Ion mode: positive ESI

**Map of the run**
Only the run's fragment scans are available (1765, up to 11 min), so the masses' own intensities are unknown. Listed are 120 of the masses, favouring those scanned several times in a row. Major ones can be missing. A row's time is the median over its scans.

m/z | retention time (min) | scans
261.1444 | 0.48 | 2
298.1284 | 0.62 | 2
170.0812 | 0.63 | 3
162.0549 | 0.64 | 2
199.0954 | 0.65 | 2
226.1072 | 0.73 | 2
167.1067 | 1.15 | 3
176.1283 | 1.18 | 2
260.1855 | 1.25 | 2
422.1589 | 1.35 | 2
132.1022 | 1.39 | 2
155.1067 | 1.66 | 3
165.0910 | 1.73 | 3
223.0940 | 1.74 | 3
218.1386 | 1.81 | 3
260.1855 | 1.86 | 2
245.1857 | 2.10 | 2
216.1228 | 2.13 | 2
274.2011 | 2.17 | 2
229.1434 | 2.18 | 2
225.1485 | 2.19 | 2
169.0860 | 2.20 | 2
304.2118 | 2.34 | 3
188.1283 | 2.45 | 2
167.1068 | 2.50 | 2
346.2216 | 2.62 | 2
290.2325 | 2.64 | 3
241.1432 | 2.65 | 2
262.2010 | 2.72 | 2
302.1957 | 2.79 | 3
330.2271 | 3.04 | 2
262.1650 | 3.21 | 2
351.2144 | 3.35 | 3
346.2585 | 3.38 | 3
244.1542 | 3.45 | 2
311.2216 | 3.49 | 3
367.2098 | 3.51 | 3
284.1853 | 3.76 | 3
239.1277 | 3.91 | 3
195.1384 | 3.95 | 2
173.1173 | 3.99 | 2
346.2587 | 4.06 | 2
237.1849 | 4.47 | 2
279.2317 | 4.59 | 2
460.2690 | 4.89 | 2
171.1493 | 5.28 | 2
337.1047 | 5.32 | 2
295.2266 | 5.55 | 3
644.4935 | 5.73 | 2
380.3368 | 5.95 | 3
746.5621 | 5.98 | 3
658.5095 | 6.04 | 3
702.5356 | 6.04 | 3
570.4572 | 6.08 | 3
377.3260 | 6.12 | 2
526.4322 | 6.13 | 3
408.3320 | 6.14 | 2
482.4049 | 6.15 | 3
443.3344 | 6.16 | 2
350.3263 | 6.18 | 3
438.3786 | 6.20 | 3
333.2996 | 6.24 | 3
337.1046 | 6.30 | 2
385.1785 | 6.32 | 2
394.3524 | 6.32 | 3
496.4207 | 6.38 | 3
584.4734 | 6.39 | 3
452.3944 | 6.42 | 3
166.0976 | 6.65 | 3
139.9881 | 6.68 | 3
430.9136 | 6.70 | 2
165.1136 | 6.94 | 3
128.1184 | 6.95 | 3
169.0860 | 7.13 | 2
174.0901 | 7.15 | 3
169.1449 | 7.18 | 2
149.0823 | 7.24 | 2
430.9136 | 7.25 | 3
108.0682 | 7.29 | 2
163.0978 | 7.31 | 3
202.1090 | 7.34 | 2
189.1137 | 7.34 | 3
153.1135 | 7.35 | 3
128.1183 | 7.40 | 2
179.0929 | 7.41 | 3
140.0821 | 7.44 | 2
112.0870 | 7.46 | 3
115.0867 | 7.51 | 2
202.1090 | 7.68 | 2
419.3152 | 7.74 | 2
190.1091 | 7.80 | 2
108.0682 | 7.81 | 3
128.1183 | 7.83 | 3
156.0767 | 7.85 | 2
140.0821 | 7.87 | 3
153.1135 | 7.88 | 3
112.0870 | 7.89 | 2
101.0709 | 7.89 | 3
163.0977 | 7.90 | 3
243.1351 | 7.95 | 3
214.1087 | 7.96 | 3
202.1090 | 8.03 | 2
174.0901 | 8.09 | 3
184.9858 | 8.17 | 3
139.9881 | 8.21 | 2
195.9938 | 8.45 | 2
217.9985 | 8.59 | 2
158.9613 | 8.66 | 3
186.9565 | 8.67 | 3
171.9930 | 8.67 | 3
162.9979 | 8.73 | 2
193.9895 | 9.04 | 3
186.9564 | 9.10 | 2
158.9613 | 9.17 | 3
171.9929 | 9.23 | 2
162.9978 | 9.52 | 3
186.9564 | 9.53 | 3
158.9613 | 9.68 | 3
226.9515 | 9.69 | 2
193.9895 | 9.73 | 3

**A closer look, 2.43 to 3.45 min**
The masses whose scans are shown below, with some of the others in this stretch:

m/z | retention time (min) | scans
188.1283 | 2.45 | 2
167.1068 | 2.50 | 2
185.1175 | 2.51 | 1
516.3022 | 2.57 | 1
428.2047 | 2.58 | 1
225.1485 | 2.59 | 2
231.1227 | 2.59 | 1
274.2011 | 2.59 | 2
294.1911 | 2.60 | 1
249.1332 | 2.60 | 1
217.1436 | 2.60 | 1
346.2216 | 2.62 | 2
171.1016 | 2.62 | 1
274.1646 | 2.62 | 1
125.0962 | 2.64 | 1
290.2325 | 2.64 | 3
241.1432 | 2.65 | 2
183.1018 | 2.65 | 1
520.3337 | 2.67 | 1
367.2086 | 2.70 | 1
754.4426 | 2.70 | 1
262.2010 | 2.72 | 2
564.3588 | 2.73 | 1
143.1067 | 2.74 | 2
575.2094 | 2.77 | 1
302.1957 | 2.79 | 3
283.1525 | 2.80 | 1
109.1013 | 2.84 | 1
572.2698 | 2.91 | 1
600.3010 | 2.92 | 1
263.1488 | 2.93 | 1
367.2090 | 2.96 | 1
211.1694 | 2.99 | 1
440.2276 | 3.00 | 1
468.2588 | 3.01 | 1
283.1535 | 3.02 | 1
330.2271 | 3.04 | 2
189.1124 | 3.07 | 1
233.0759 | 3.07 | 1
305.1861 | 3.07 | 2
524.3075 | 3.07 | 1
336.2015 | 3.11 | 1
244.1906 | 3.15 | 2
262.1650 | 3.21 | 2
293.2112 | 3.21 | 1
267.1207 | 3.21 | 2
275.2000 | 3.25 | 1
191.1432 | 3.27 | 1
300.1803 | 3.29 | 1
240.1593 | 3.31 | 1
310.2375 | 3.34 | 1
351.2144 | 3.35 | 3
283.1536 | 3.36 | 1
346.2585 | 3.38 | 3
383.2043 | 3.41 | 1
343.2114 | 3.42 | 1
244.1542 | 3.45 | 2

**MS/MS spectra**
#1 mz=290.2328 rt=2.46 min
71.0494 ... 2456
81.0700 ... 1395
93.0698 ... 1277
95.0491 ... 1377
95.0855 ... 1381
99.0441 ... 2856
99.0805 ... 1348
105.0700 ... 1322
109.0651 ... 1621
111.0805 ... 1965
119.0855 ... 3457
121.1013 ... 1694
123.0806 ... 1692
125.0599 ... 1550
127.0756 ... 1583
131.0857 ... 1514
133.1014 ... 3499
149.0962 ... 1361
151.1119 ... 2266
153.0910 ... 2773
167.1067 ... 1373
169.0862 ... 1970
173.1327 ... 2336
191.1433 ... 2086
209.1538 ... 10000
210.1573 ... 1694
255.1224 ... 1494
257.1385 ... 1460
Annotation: Best ion formula, uncertain: C15H32NO4+. Estimated probability 0.74.
Peak assignments: 71.0494 C4H7O+; 81.0700 C6H9+; 93.0698 C7H9+; 95.0491 C6H7O+; 95.0855 C7H11+; 99.0441 C5H7O2+; 99.0805 C6H11O+; 105.0700 C8H9+; 109.0651 C7H9O+; 111.0805 C7H11O+; 119.0855 C9H11+; 121.1013 C9H13+; 123.0806 C8H11O+; 125.0599 C7H9O2+; 127.0756 C7H11O2+; 131.0857 C10H11+; 133.1014 C10H13+; 149.0962 C10H13O+; 151.1119 C10H15O+; 153.0910 C9H13O2+; 173.1327 C13H17+; 191.1433 C13H19O+; 209.1538 C13H21O2+

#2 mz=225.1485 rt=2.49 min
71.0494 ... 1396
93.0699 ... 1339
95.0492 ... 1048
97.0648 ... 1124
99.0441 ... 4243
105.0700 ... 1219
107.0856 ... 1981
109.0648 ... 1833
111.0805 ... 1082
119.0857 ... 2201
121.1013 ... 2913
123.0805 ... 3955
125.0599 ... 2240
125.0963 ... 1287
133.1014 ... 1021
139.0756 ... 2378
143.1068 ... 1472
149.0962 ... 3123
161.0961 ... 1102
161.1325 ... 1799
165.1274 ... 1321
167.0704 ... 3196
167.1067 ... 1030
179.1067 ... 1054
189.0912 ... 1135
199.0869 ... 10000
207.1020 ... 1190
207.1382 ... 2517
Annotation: Ion formula C13H21O3+; adduct and structure open. Estimated probability 1.00.
Peak assignments: 71.0494 C4H7O+; 93.0699 C7H9+; 95.0492 C6H7O+; 97.0648 C6H9O+; 99.0441 C5H7O2+; 105.0700 C8H9+; 107.0856 C8H11+; 109.0648 C7H9O+; 111.0805 C7H11O+; 119.0857 C9H11+; 121.1013 C9H13+; 123.0805 C8H11O+; 125.0599 C7H9O2+; 125.0963 C8H13O+; 133.1014 C10H13+ (C3H8O3 lost); 139.0756 C8H11O2+ (C5H10O lost); 143.1068 C8H15O2+ (C5H6O lost); 149.0962 C10H13O+ (C3H8O2 lost); 161.0961 C11H13O+; 161.1325 C12H17+ (CH2O2 + H2O lost); 165.1274 C11H17O+ (C2H4O2 lost); 167.0704 C9H11O3+ (C4H10 lost); 167.1067 C10H15O2+ (C3H6O lost); 179.1067 C11H15O2+ (C2H6O lost); 207.1382 C13H19O2+ (H2O lost)

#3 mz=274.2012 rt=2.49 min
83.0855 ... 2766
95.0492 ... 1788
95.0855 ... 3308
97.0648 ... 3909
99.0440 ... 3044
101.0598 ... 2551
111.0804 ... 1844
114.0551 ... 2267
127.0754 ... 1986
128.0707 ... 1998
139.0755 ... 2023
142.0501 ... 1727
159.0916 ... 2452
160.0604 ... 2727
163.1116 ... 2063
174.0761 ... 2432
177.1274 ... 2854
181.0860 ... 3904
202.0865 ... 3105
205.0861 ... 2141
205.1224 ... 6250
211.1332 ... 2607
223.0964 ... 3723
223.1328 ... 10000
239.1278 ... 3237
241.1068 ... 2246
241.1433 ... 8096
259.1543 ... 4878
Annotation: Ion formula C14H28NO4+; adduct and structure open. A better scan would help confirm this.

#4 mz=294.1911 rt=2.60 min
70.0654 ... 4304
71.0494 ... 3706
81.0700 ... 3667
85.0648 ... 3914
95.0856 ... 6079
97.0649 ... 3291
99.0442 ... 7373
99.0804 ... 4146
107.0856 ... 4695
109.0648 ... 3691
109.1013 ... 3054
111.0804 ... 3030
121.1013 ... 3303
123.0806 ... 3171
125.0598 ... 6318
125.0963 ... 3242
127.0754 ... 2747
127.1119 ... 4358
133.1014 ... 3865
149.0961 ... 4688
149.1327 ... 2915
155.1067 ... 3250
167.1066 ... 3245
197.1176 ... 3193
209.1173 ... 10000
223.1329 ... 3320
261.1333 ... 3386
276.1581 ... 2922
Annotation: Ion formula C13H28NO6+; adduct and structure open. Estimated probability 0.93.
Peak assignments: 71.0494 C4H7O+; 81.0700 C6H9+; 85.0648 C5H9O+; 95.0856 C7H11+; 97.0649 C6H9O+; 99.0442 C5H7O2+; 99.0804 C6H11O+; 107.0856 C8H11+; 109.0648 C7H9O+; 109.1013 C8H13+; 111.0804 C7H11O+; 121.1013 C9H13+; 123.0806 C8H11O+; 125.0598 C7H9O2+; 125.0963 C8H13O+; 127.0754 C7H11O2+; 127.1119 C8H15O+; 133.1014 C10H13+; 149.0961 C10H13O+; 149.1327 C11H17+; 155.1067 C9H15O2+; 167.1066 C10H15O2+; 197.1176 C11H17O3+; 209.1173 C12H17O3+; 223.1329 C13H19O3+

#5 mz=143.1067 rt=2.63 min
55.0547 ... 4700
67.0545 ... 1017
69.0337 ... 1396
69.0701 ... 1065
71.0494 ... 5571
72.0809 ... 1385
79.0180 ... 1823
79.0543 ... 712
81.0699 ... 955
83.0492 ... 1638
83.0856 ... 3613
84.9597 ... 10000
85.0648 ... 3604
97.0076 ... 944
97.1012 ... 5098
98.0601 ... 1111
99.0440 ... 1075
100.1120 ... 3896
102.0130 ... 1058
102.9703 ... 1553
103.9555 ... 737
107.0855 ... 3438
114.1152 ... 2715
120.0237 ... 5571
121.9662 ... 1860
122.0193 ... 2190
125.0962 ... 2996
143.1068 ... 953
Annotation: Best ion formula, uncertain: C8H15O2+. Estimated probability 0.59.
Peak assignments: 55.0547 C4H7+ (C4H8O2 lost); 67.0545 C5H7+ (C3H8O2 lost); 69.0337 C4H5O+ (C4H10O lost); 69.0701 C5H9+ (C3H6O2 lost); 71.0494 C4H7O+ (C4H8O lost); 79.0543 C6H7+; 81.0699 C6H9+ (C2H6O2 lost); 83.0492 C5H7O+ (C3H8O lost); 83.0856 C6H11+ (C2H4O2 lost); 85.0648 C5H9O+ (C3H6O lost); 97.1012 C7H13+ (CH2O2 lost); 99.0440 C5H7O2+ (C3H8 lost); 107.0855 C8H11+ (2 H2O lost); 125.0962 C8H13O+ (H2O lost); 143.1068 C8H15O2+ (precursor)

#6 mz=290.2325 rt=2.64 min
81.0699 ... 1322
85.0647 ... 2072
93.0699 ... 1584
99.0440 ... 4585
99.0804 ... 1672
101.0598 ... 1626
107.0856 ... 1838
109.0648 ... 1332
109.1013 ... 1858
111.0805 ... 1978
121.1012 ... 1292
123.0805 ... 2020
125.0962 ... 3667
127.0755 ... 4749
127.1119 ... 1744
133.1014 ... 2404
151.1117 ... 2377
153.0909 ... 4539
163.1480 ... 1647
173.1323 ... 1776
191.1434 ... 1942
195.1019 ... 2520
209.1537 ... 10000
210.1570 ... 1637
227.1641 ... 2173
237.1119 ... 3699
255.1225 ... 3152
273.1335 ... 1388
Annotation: Best ion formula, uncertain: C15H32NO4+. Estimated probability 0.74.
Peak assignments: 81.0699 C6H9+; 85.0647 C5H9O+; 93.0699 C7H9+; 99.0440 C5H7O2+; 99.0804 C6H11O+; 101.0598 C5H9O2+; 107.0856 C8H11+; 109.0648 C7H9O+; 109.1013 C8H13+; 111.0805 C7H11O+; 121.1012 C9H13+; 123.0805 C8H11O+; 125.0962 C8H13O+; 127.0755 C7H11O2+; 127.1119 C8H15O+; 133.1014 C10H13+; 151.1117 C10H15O+; 153.0909 C9H13O2+; 163.1480 C12H19+; 173.1323 C13H17+; 191.1434 C13H19O+; 209.1537 C13H21O2+; 227.1641 C13H23O3+

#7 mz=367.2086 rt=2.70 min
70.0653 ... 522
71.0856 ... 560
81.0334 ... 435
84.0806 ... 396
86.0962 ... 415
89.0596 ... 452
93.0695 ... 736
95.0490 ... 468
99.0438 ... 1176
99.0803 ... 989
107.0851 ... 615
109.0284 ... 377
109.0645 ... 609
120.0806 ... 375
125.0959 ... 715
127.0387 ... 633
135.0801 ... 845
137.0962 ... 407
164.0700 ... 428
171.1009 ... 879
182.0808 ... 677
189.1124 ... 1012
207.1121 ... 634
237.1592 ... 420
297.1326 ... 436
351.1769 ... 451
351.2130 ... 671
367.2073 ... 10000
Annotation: Small ions: 137.0962 C9H13O+, 135.0801 C9H11O+, 127.0387 C6H7O3+, 125.0959 C8H13O+, 120.0806 C8H10N+, 109.0645 C7H9O+, 109.0284 C6H5O2+, 107.0851 C8H11+, 99.0803 C6H11O+, 99.0438 C5H7O2+, 95.0490 C6H7O+, 93.0695 C7H9+, 89.0596 C4H9O2+, 86.0962 C5H12N+, 84.0806 C5H10N+, 81.0334 C5H5O+, 71.0856 C5H11+, 70.0653 C4H8N+.

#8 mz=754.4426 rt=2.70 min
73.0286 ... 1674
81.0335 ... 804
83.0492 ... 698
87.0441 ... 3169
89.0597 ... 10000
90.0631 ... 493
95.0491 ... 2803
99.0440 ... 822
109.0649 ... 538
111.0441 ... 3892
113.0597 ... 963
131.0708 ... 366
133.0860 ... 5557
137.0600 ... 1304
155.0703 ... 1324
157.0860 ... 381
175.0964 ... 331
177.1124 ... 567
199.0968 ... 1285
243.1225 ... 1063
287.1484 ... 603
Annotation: Best ion formula, uncertain: C32H68NO18+. This ion alone may not settle the call. Estimated probability 0.70.
Peak assignments: 73.0286 C3H5O2+; 81.0335 C5H5O+; 83.0492 C5H7O+; 87.0441 C4H7O2+; 89.0597 C4H9O2+; 95.0491 C6H7O+; 99.0440 C5H7O2+; 109.0649 C7H9O+; 111.0441 C6H7O2+; 113.0597 C6H9O2+; 133.0860 C6H13O3+; 137.0600 C8H9O2+; 155.0703 C8H11O3+; 177.1124 C8H17O4+; 199.0968 C10H15O4+; 243.1225 C12H19O5+; 287.1484 C14H23O6+

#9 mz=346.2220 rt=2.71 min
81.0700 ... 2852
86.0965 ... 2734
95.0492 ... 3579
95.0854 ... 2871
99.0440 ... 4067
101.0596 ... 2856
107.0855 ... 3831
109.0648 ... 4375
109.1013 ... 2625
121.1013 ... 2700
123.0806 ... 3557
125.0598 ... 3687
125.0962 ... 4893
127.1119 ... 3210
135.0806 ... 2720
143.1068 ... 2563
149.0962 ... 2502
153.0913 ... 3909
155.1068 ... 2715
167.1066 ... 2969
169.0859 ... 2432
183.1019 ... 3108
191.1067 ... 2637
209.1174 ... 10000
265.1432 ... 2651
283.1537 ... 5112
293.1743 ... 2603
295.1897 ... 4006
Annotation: Best ion formula, uncertain: C17H32NO6+. Estimated probability 0.81.
Peak assignments: 81.0700 C6H9+; 95.0492 C6H7O+; 95.0854 C7H11+; 99.0440 C5H7O2+; 101.0596 C5H9O2+; 107.0855 C8H11+; 109.0648 C7H9O+; 109.1013 C8H13+; 121.1013 C9H13+; 123.0806 C8H11O+; 125.0598 C7H9O2+; 125.0962 C8H13O+; 127.1119 C8H15O+; 135.0806 C9H11O+; 143.1068 C8H15O2+; 149.0962 C10H13O+; 153.0913 C9H13O2+; 155.1068 C9H15O2+; 167.1066 C10H15O2+; 169.0859 C9H13O3+; 183.1019 C10H15O3+; 265.1432 C15H21O4+; 283.1537 C15H23O5+; 293.1743 C17H25O4+ (2 H2O + NH3 lost)

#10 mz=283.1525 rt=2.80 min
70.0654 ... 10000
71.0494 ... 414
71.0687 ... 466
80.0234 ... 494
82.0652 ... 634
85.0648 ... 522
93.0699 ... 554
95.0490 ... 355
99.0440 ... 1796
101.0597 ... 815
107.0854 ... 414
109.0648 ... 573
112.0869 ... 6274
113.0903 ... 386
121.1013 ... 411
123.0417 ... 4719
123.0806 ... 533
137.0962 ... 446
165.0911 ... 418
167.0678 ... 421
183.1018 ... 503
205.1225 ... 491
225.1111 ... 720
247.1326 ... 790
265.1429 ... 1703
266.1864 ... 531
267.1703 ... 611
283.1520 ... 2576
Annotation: Neutral losses: H2O to 265.1429. Small ions: 123.0806 C8H11O+, 112.0869 C5H10N3+, 109.0648 C7H9O+, 101.0597 C5H9O2+, 99.0440 C5H7O2+, 93.0699 C7H9+, 85.0648 C5H9O+, 82.0652 C5H8N+, 70.0654 C4H8N+.

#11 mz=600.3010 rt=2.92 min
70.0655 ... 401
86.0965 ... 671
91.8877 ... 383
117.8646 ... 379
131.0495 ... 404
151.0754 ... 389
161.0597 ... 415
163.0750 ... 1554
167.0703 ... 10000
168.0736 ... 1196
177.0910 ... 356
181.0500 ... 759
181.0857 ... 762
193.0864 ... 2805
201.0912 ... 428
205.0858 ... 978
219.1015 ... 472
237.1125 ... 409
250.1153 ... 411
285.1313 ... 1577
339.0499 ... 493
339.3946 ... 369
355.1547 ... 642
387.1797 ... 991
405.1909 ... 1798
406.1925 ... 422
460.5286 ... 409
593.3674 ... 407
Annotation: C29H46NO12+; most likely C29H42O12 as [M+NH4]+. No structure assigned. Estimated probability 0.94.
Peak assignments: 131.0495 C9H7O+; 161.0597 C10H9O2+; 163.0750 C10H11O2+; 167.0703 C9H11O3+; 181.0500 C9H9O4+; 181.0857 C10H13O3+; 193.0864 C11H13O3+; 201.0912 C13H13O2+; 205.0858 C12H13O3+; 219.1015 C13H15O3+; 237.1125 C13H17O4+; 405.1909 C22H29O7+

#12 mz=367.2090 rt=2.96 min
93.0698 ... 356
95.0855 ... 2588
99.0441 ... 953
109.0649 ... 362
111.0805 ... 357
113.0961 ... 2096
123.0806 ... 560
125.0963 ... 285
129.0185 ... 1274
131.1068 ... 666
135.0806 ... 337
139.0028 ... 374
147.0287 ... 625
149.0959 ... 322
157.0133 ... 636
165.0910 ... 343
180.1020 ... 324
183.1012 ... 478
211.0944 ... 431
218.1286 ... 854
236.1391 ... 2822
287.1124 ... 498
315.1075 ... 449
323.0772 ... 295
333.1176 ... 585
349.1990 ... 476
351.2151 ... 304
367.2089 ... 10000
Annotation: Best ion formula, uncertain: C18H32NaO6+. Estimated probability 0.66.
Peak assignments: 93.0698 C7H9+; 95.0855 C7H11+; 99.0441 C5H7O2+; 109.0649 C7H9O+; 111.0805 C7H11O+; 113.0961 C7H13O+; 123.0806 C8H11O+; 125.0963 C8H13O+; 129.0185 C5H5O4+; 131.1068 C7H15O2+; 135.0806 C9H11O+; 147.0287 C5H7O5+; 149.0959 C10H13O+; 157.0133 C6H5O5+; 165.0910 C10H13O2+; 183.1012 C10H15O3+; 211.0944 C9H16NaO4+; 349.1990 C18H30NaO5+ (H2O lost); 367.2089 C18H32NaO6+ (precursor)

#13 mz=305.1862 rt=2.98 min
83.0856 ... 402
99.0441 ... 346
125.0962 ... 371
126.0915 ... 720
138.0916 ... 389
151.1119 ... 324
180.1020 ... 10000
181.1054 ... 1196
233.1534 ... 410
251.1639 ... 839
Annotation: Best ion formula, uncertain: C17H25N2O3+. A better scan would help confirm this. Estimated probability 0.89.
Peak assignments: 83.0856 C6H11+; 126.0915 C7H12NO+; 180.1020 C10H14NO2+; 233.1534 C15H21O2+ (C2H4N2O lost); 251.1639 C15H23O3+ (C2H2N2 lost)

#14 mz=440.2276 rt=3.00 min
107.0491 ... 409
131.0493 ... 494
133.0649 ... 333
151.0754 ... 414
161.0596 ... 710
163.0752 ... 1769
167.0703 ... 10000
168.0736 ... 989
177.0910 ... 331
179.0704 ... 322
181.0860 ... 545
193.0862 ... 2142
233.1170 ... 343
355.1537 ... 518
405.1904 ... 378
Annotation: C22H34NO8+; most likely C22H30O8 as [M+NH4]+. No structure assigned. Estimated probability 0.96.
Peak assignments: 107.0491 C7H7O+; 131.0493 C9H7O+; 151.0754 C9H11O2+; 161.0596 C10H9O2+; 163.0752 C10H11O2+; 167.0703 C9H11O3+; 181.0860 C10H13O3+; 193.0862 C11H13O3+; 355.1537 C21H23O5+
Chance of each structure for C22H30O8 [M+NH4]+: 5,5'-Dimethoxysecoisolariciresinol, COc1cc(CC(CO)C(CO)Cc2cc(OC)c(O)c(OC)c2)cc(OC)c1O, p=0.34; COc1cc(CC(O)C(O)CC(O)CCc2cc(OC)c(O)c(OC)c2)ccc1O, p=0.05; none of these, p=0.61

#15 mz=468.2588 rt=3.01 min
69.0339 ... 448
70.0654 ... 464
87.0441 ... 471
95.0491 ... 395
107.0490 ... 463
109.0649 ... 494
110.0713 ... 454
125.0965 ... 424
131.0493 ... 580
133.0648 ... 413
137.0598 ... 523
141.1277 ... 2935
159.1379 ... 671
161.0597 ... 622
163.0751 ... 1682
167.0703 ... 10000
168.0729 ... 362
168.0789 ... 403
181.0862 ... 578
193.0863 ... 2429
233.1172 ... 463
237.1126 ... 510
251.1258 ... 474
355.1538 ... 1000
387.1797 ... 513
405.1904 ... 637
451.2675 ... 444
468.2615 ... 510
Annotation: C24H38NO8+; most likely C24H34O8 as [M+NH4]+. No structure assigned. Estimated probability 0.95.
Peak assignments: 69.0339 C4H5O+; 87.0441 C4H7O2+; 107.0490 C7H7O+; 109.0649 C7H9O+; 125.0965 C8H13O+; 131.0493 C9H7O+; 133.0648 C9H9O+; 137.0598 C8H9O2+; 141.1277 C9H17O+; 159.1379 C9H19O2+; 161.0597 C10H9O2+; 163.0751 C10H11O2+; 167.0703 C9H11O3+; 181.0862 C10H13O3+; 193.0863 C11H13O3+; 233.1172 C14H17O3+; 237.1126 C13H17O4+; 355.1538 C21H23O5+; 387.1797 C22H27O6+; 405.1904 C22H29O7+; 468.2615 C24H38NO8+ (precursor)
Chance of each structure for C24H34O8 [M+NH4]+: COCC(Cc1cc(OC)c(O)c(OC)c1)C(COC)Cc1cc(OC)c(O)c(OC)c1 (in silico), p=0.16; none of these, p=0.84

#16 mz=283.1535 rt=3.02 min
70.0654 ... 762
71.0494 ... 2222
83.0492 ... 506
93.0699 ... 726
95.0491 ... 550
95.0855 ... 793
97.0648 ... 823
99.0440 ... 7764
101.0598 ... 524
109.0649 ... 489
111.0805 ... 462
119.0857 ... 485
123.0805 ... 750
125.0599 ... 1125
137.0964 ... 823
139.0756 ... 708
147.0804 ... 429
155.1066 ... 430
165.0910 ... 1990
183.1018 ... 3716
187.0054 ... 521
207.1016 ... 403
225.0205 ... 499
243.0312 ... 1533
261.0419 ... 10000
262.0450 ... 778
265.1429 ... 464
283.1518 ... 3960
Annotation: Ion formula C15H23O5+; adduct and structure open. A better scan would help confirm this. Estimated probability 0.95.
Peak assignments: 71.0494 C4H7O+; 83.0492 C5H7O+; 93.0699 C7H9+; 95.0491 C6H7O+; 95.0855 C7H11+; 97.0648 C6H9O+; 99.0440 C5H7O2+; 101.0598 C5H9O2+; 109.0649 C7H9O+; 111.0805 C7H11O+; 119.0857 C9H11+; 123.0805 C8H11O+; 125.0599 C7H9O2+; 137.0964 C9H13O+; 139.0756 C8H11O2+; 147.0804 C10H11O+; 155.1066 C9H15O2+; 165.0910 C10H13O2+; 183.1018 C10H15O3+; 207.1016 C12H15O3+ (C3H8O2 lost); 265.1429 C15H21O4+ (H2O lost); 283.1518 C15H23O5+ (precursor)
Chance of each structure for C15H22O5 [M+H]+: 2,5,8,11,14-Pentadecanepentone, CC(=O)CCC(=O)CCC(=O)CCC(=O)CCC(C)=O, p=0.12; 4,4-bis(2-oxopropyl)nonane-2,5,8-trione, CC(=O)CCC(=O)C(CC(C)=O)(CC(C)=O)CC(C)=O, p=0.06; none of these, p=0.82

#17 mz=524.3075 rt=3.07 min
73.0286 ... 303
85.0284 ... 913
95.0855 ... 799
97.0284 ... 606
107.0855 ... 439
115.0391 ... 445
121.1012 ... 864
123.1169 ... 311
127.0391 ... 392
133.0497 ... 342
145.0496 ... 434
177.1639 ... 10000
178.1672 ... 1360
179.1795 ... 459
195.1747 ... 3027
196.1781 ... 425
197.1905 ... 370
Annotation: C24H46NO11+; most likely C24H42O11 as [M+NH4]+. No structure assigned. Estimated probability 0.95. Class: Prenol lipids.
Peak assignments: 85.0284 C4H5O2+; 95.0855 C7H11+; 97.0284 C5H5O2+; 107.0855 C8H11+; 115.0391 C5H7O3+; 121.1012 C9H13+; 145.0496 C6H9O4+; 177.1639 C13H21+; 179.1795 C13H23+; 195.1747 C13H23O+

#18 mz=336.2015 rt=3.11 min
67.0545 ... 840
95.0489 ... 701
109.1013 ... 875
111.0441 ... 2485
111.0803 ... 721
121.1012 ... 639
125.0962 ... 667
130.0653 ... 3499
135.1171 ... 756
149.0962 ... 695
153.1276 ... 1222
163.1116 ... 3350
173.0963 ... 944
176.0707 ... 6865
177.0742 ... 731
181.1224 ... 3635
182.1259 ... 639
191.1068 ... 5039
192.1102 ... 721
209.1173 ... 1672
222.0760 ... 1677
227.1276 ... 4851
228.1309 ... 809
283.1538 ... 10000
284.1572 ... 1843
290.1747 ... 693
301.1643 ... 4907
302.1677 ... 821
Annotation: Ion formula C15H30NO7+; adduct and structure open. Estimated probability 0.99.
Peak assignments: 67.0545 C5H7+; 95.0489 C6H7O+; 109.1013 C8H13+; 111.0441 C6H7O2+; 111.0803 C7H11O+; 121.1012 C9H13+; 125.0962 C8H13O+; 135.1171 C10H15+; 149.0962 C10H13O+; 153.1276 C10H17O+; 163.1116 C11H15O+; 173.0963 C12H13O+; 176.0707 C10H10NO2+; 181.1224 C11H17O2+; 191.1068 C12H15O2+; 209.1173 C12H17O3+; 227.1276 C12H19O4+; 283.1538 C15H23O5+ (2 H2O + NH3 lost); 301.1643 C15H25O6+ (H2O + NH3 lost)

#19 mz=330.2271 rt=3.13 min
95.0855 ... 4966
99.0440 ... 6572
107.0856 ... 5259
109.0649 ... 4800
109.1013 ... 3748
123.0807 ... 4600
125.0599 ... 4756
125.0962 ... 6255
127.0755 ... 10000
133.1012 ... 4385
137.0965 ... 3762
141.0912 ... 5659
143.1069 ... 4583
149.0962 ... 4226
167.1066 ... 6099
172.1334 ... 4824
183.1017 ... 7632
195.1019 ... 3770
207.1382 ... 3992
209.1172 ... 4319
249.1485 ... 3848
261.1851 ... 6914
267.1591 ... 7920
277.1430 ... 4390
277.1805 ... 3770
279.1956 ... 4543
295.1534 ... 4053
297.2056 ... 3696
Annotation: Best ion formula, uncertain: C17H32NO5+. Estimated probability 0.81.
Peak assignments: 95.0855 C7H11+; 99.0440 C5H7O2+; 107.0856 C8H11+; 109.0649 C7H9O+; 109.1013 C8H13+; 123.0807 C8H11O+; 125.0599 C7H9O2+; 125.0962 C8H13O+; 127.0755 C7H11O2+; 133.1012 C10H13+; 137.0965 C9H13O+; 141.0912 C8H13O2+; 143.1069 C8H15O2+; 149.0962 C10H13O+; 167.1066 C10H15O2+; 172.1334 C9H18NO2+; 183.1017 C10H15O3+; 249.1485 C15H21O3+; 267.1591 C15H23O4+; 277.1805 C17H25O3+ (2 H2O + NH3 lost)

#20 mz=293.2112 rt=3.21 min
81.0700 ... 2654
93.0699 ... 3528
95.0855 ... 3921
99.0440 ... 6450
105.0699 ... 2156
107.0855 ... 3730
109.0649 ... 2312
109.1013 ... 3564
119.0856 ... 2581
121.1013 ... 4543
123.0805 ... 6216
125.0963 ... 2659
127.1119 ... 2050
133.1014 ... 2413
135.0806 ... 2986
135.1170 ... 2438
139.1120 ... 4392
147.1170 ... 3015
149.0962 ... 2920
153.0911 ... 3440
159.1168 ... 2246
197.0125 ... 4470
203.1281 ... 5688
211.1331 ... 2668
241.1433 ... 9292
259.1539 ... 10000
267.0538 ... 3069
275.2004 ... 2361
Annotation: Ion formula C18H29O3+; adduct and structure open. Estimated probability 1.00.
Peak assignments: 81.0700 C6H9+; 93.0699 C7H9+; 95.0855 C7H11+; 99.0440 C5H7O2+; 105.0699 C8H9+; 107.0855 C8H11+; 109.0649 C7H9O+; 109.1013 C8H13+; 119.0856 C9H11+; 121.1013 C9H13+; 123.0805 C8H11O+; 125.0963 C8H13O+; 127.1119 C8H15O+; 133.1014 C10H13+; 135.0806 C9H11O+; 135.1170 C10H15+; 139.1120 C9H15O+; 147.1170 C11H15+; 149.0962 C10H13O+; 153.0911 C9H13O2+; 159.1168 C12H15+; 211.1331 C12H19O3+ (C6H10 lost); 275.2004 C18H27O2+ (H2O lost)

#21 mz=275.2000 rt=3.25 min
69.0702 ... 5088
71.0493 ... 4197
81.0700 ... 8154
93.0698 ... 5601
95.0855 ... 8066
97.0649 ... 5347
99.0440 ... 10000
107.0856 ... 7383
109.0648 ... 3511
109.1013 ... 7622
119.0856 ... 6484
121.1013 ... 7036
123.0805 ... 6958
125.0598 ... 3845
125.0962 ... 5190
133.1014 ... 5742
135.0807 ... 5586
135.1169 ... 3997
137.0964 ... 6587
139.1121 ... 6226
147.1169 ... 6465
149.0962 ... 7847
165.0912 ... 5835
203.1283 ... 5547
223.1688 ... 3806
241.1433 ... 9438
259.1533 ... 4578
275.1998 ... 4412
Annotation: Ion formula C18H27O2+; adduct and structure open. Estimated probability 1.00.
Peak assignments: 69.0702 C5H9+; 71.0493 C4H7O+; 81.0700 C6H9+; 93.0698 C7H9+; 95.0855 C7H11+; 97.0649 C6H9O+; 99.0440 C5H7O2+; 107.0856 C8H11+; 109.0648 C7H9O+; 109.1013 C8H13+; 119.0856 C9H11+; 121.1013 C9H13+; 123.0805 C8H11O+; 125.0598 C7H9O2+; 125.0962 C8H13O+; 133.1014 C10H13+; 135.0807 C9H11O+; 135.1169 C10H15+; 137.0964 C9H13O+; 139.1121 C9H15O+; 147.1169 C11H15+; 149.0962 C10H13O+; 165.0912 C10H13O2+; 223.1688 C14H23O2+ (C4H4 lost); 275.1998 C18H27O2+ (precursor)

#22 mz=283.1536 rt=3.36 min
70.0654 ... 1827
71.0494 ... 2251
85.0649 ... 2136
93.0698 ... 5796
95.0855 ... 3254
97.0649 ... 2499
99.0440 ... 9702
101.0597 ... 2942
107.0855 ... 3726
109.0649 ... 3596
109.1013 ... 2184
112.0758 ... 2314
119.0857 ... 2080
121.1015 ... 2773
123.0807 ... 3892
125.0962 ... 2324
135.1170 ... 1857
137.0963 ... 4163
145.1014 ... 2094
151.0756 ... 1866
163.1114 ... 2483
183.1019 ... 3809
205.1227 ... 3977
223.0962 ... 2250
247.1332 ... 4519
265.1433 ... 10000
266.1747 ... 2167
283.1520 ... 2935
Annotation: Level 4: C15H23O5+.
Peak assignments: 71.0494 C4H7O+; 85.0649 C5H9O+; 93.0698 C7H9+; 95.0855 C7H11+; 97.0649 C6H9O+; 99.0440 C5H7O2+; 101.0597 C5H9O2+; 107.0855 C8H11+; 109.0649 C7H9O+; 109.1013 C8H13+; 119.0857 C9H11+; 121.1015 C9H13+; 123.0807 C8H11O+; 125.0962 C8H13O+; 135.1170 C10H15+; 137.0963 C9H13O+; 145.1014 C11H13+; 151.0756 C9H11O2+; 163.1114 C11H15O+; 183.1019 C10H15O3+; 205.1227 C13H17O2+ (C2H6O3 lost); 223.0962 C12H15O4+ (C3H8O lost); 247.1332 C15H19O3+ (2 H2O lost); 265.1433 C15H21O4+ (H2O lost); 283.1520 C15H23O5+ (precursor)

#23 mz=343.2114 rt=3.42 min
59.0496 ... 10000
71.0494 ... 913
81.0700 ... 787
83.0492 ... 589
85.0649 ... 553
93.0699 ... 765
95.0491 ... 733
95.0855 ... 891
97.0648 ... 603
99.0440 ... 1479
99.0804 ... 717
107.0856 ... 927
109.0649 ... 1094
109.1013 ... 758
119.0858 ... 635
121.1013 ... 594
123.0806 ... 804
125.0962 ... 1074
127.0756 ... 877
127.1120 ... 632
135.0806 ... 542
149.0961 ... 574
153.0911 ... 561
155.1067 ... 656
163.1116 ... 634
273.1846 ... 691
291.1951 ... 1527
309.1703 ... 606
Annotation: Best ion formula, uncertain: C18H31O6+. Estimated probability 0.78.
Peak assignments: 59.0496 C3H7O+; 71.0494 C4H7O+; 81.0700 C6H9+; 83.0492 C5H7O+; 85.0649 C5H9O+; 93.0699 C7H9+; 95.0491 C6H7O+; 95.0855 C7H11+; 97.0648 C6H9O+; 99.0440 C5H7O2+; 99.0804 C6H11O+; 107.0856 C8H11+; 109.0649 C7H9O+; 109.1013 C8H13+; 119.0858 C9H11+; 121.1013 C9H13+; 123.0806 C8H11O+; 125.0962 C8H13O+; 127.0756 C7H11O2+; 127.1120 C8H15O+; 135.0806 C9H11O+; 149.0961 C10H13O+; 153.0911 C9H13O2+; 155.1067 C9H15O2+; 163.1116 C11H15O+; 309.1703 C17H25O5+

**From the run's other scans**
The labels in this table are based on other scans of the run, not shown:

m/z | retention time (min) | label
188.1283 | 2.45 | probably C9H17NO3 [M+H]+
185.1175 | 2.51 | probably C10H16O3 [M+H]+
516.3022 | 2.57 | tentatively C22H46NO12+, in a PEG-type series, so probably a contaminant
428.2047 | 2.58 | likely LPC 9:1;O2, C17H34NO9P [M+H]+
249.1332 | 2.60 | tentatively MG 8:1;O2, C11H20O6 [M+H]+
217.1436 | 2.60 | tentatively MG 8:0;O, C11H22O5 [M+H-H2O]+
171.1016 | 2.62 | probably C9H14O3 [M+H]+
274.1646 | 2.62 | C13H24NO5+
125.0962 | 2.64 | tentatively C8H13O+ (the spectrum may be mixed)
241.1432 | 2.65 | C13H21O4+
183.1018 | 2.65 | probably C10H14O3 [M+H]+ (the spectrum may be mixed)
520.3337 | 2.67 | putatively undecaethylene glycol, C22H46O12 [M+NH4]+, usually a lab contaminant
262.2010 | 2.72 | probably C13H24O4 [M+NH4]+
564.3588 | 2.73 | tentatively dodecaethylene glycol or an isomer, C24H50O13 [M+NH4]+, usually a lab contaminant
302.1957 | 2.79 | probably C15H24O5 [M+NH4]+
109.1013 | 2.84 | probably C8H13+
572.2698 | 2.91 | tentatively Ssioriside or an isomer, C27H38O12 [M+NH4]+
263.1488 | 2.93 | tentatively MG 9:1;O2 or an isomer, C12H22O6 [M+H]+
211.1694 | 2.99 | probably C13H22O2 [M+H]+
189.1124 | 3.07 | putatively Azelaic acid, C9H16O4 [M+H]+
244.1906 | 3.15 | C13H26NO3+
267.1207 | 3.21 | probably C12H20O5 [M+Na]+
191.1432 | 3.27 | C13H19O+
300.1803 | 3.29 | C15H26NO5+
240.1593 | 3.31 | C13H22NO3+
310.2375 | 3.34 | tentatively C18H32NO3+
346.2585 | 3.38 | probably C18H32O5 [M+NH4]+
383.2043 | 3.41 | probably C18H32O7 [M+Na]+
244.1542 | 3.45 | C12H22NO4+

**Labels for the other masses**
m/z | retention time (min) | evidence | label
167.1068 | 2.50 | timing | probably [M+H-H2O]+ of the molecule that gives 185.1175 (C10H16O3)
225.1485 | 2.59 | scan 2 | C13H21O3+
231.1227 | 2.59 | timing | probably [M+H-H2O]+ of the molecule that gives 249.1332 (tentatively MG 8:1;O2)
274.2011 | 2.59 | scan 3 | probably C14H28NO4+
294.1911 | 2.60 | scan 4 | C13H28NO6+
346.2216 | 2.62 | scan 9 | tentatively C17H32NO6+
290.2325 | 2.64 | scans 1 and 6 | tentatively C15H32NO4+
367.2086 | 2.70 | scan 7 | not assigned
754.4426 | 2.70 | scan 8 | tentatively C32H68NO18+
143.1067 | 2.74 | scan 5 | tentatively C8H15O2+
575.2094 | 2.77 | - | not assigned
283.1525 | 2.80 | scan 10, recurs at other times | not assigned (perhaps background, or a peak's tail)
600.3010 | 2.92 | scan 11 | probably C29H42O12 [M+NH4]+
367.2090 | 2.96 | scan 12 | tentatively C18H32NaO6+
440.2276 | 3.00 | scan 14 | probably C22H30O8 [M+NH4]+
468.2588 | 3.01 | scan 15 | probably C24H34O8 [M+NH4]+
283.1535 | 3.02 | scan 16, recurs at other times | probably C15H23O5+ (perhaps background, or a peak's tail)
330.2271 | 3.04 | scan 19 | tentatively C17H32NO5+
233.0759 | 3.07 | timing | probably [M+2Na-H]+ of the molecule that gives 189.1124 (putatively Azelaic acid)
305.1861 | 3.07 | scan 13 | tentatively C17H25N2O3+
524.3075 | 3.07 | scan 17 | probably C24H42O11 [M+NH4]+
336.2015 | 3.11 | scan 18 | C15H30NO7+
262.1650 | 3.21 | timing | probably [M+NH4]+ of the molecule that gives 267.1207 (C12H20O5)
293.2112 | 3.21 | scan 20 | C18H29O3+
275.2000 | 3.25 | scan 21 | C18H27O2+
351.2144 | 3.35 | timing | probably [M+Na]+ of the molecule that gives 346.2585 (C18H32O5)
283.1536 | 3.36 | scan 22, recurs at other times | C15H23O5+ (perhaps background, or a peak's tail)
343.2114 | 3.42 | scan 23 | tentatively C18H31O6+

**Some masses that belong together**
- At 2.51 min, 2 masses probably come from one molecule, C10H16O3: 185.1175 [M+H]+ and 167.1068 [M+H-H2O]+.
- At 2.60 min, 2 masses probably come from one molecule, tentatively MG 8:1;O2 (C11H20O6): 249.1332 [M+H]+ and 231.1227 [M+H-H2O]+.
- At 3.07 min, 2 masses probably come from one molecule, putatively Azelaic acid (C9H16O4): 189.1124 [M+H]+ and 233.0759 [M+2Na-H]+.
- At 3.21 min, 2 masses probably come from one molecule, C12H20O5: 267.1207 [M+Na]+ and 262.1650 [M+NH4]+.
- At 3.38 min, 2 masses probably come from one molecule, C18H32O5: 346.2585 [M+NH4]+ and 351.2144 [M+Na]+.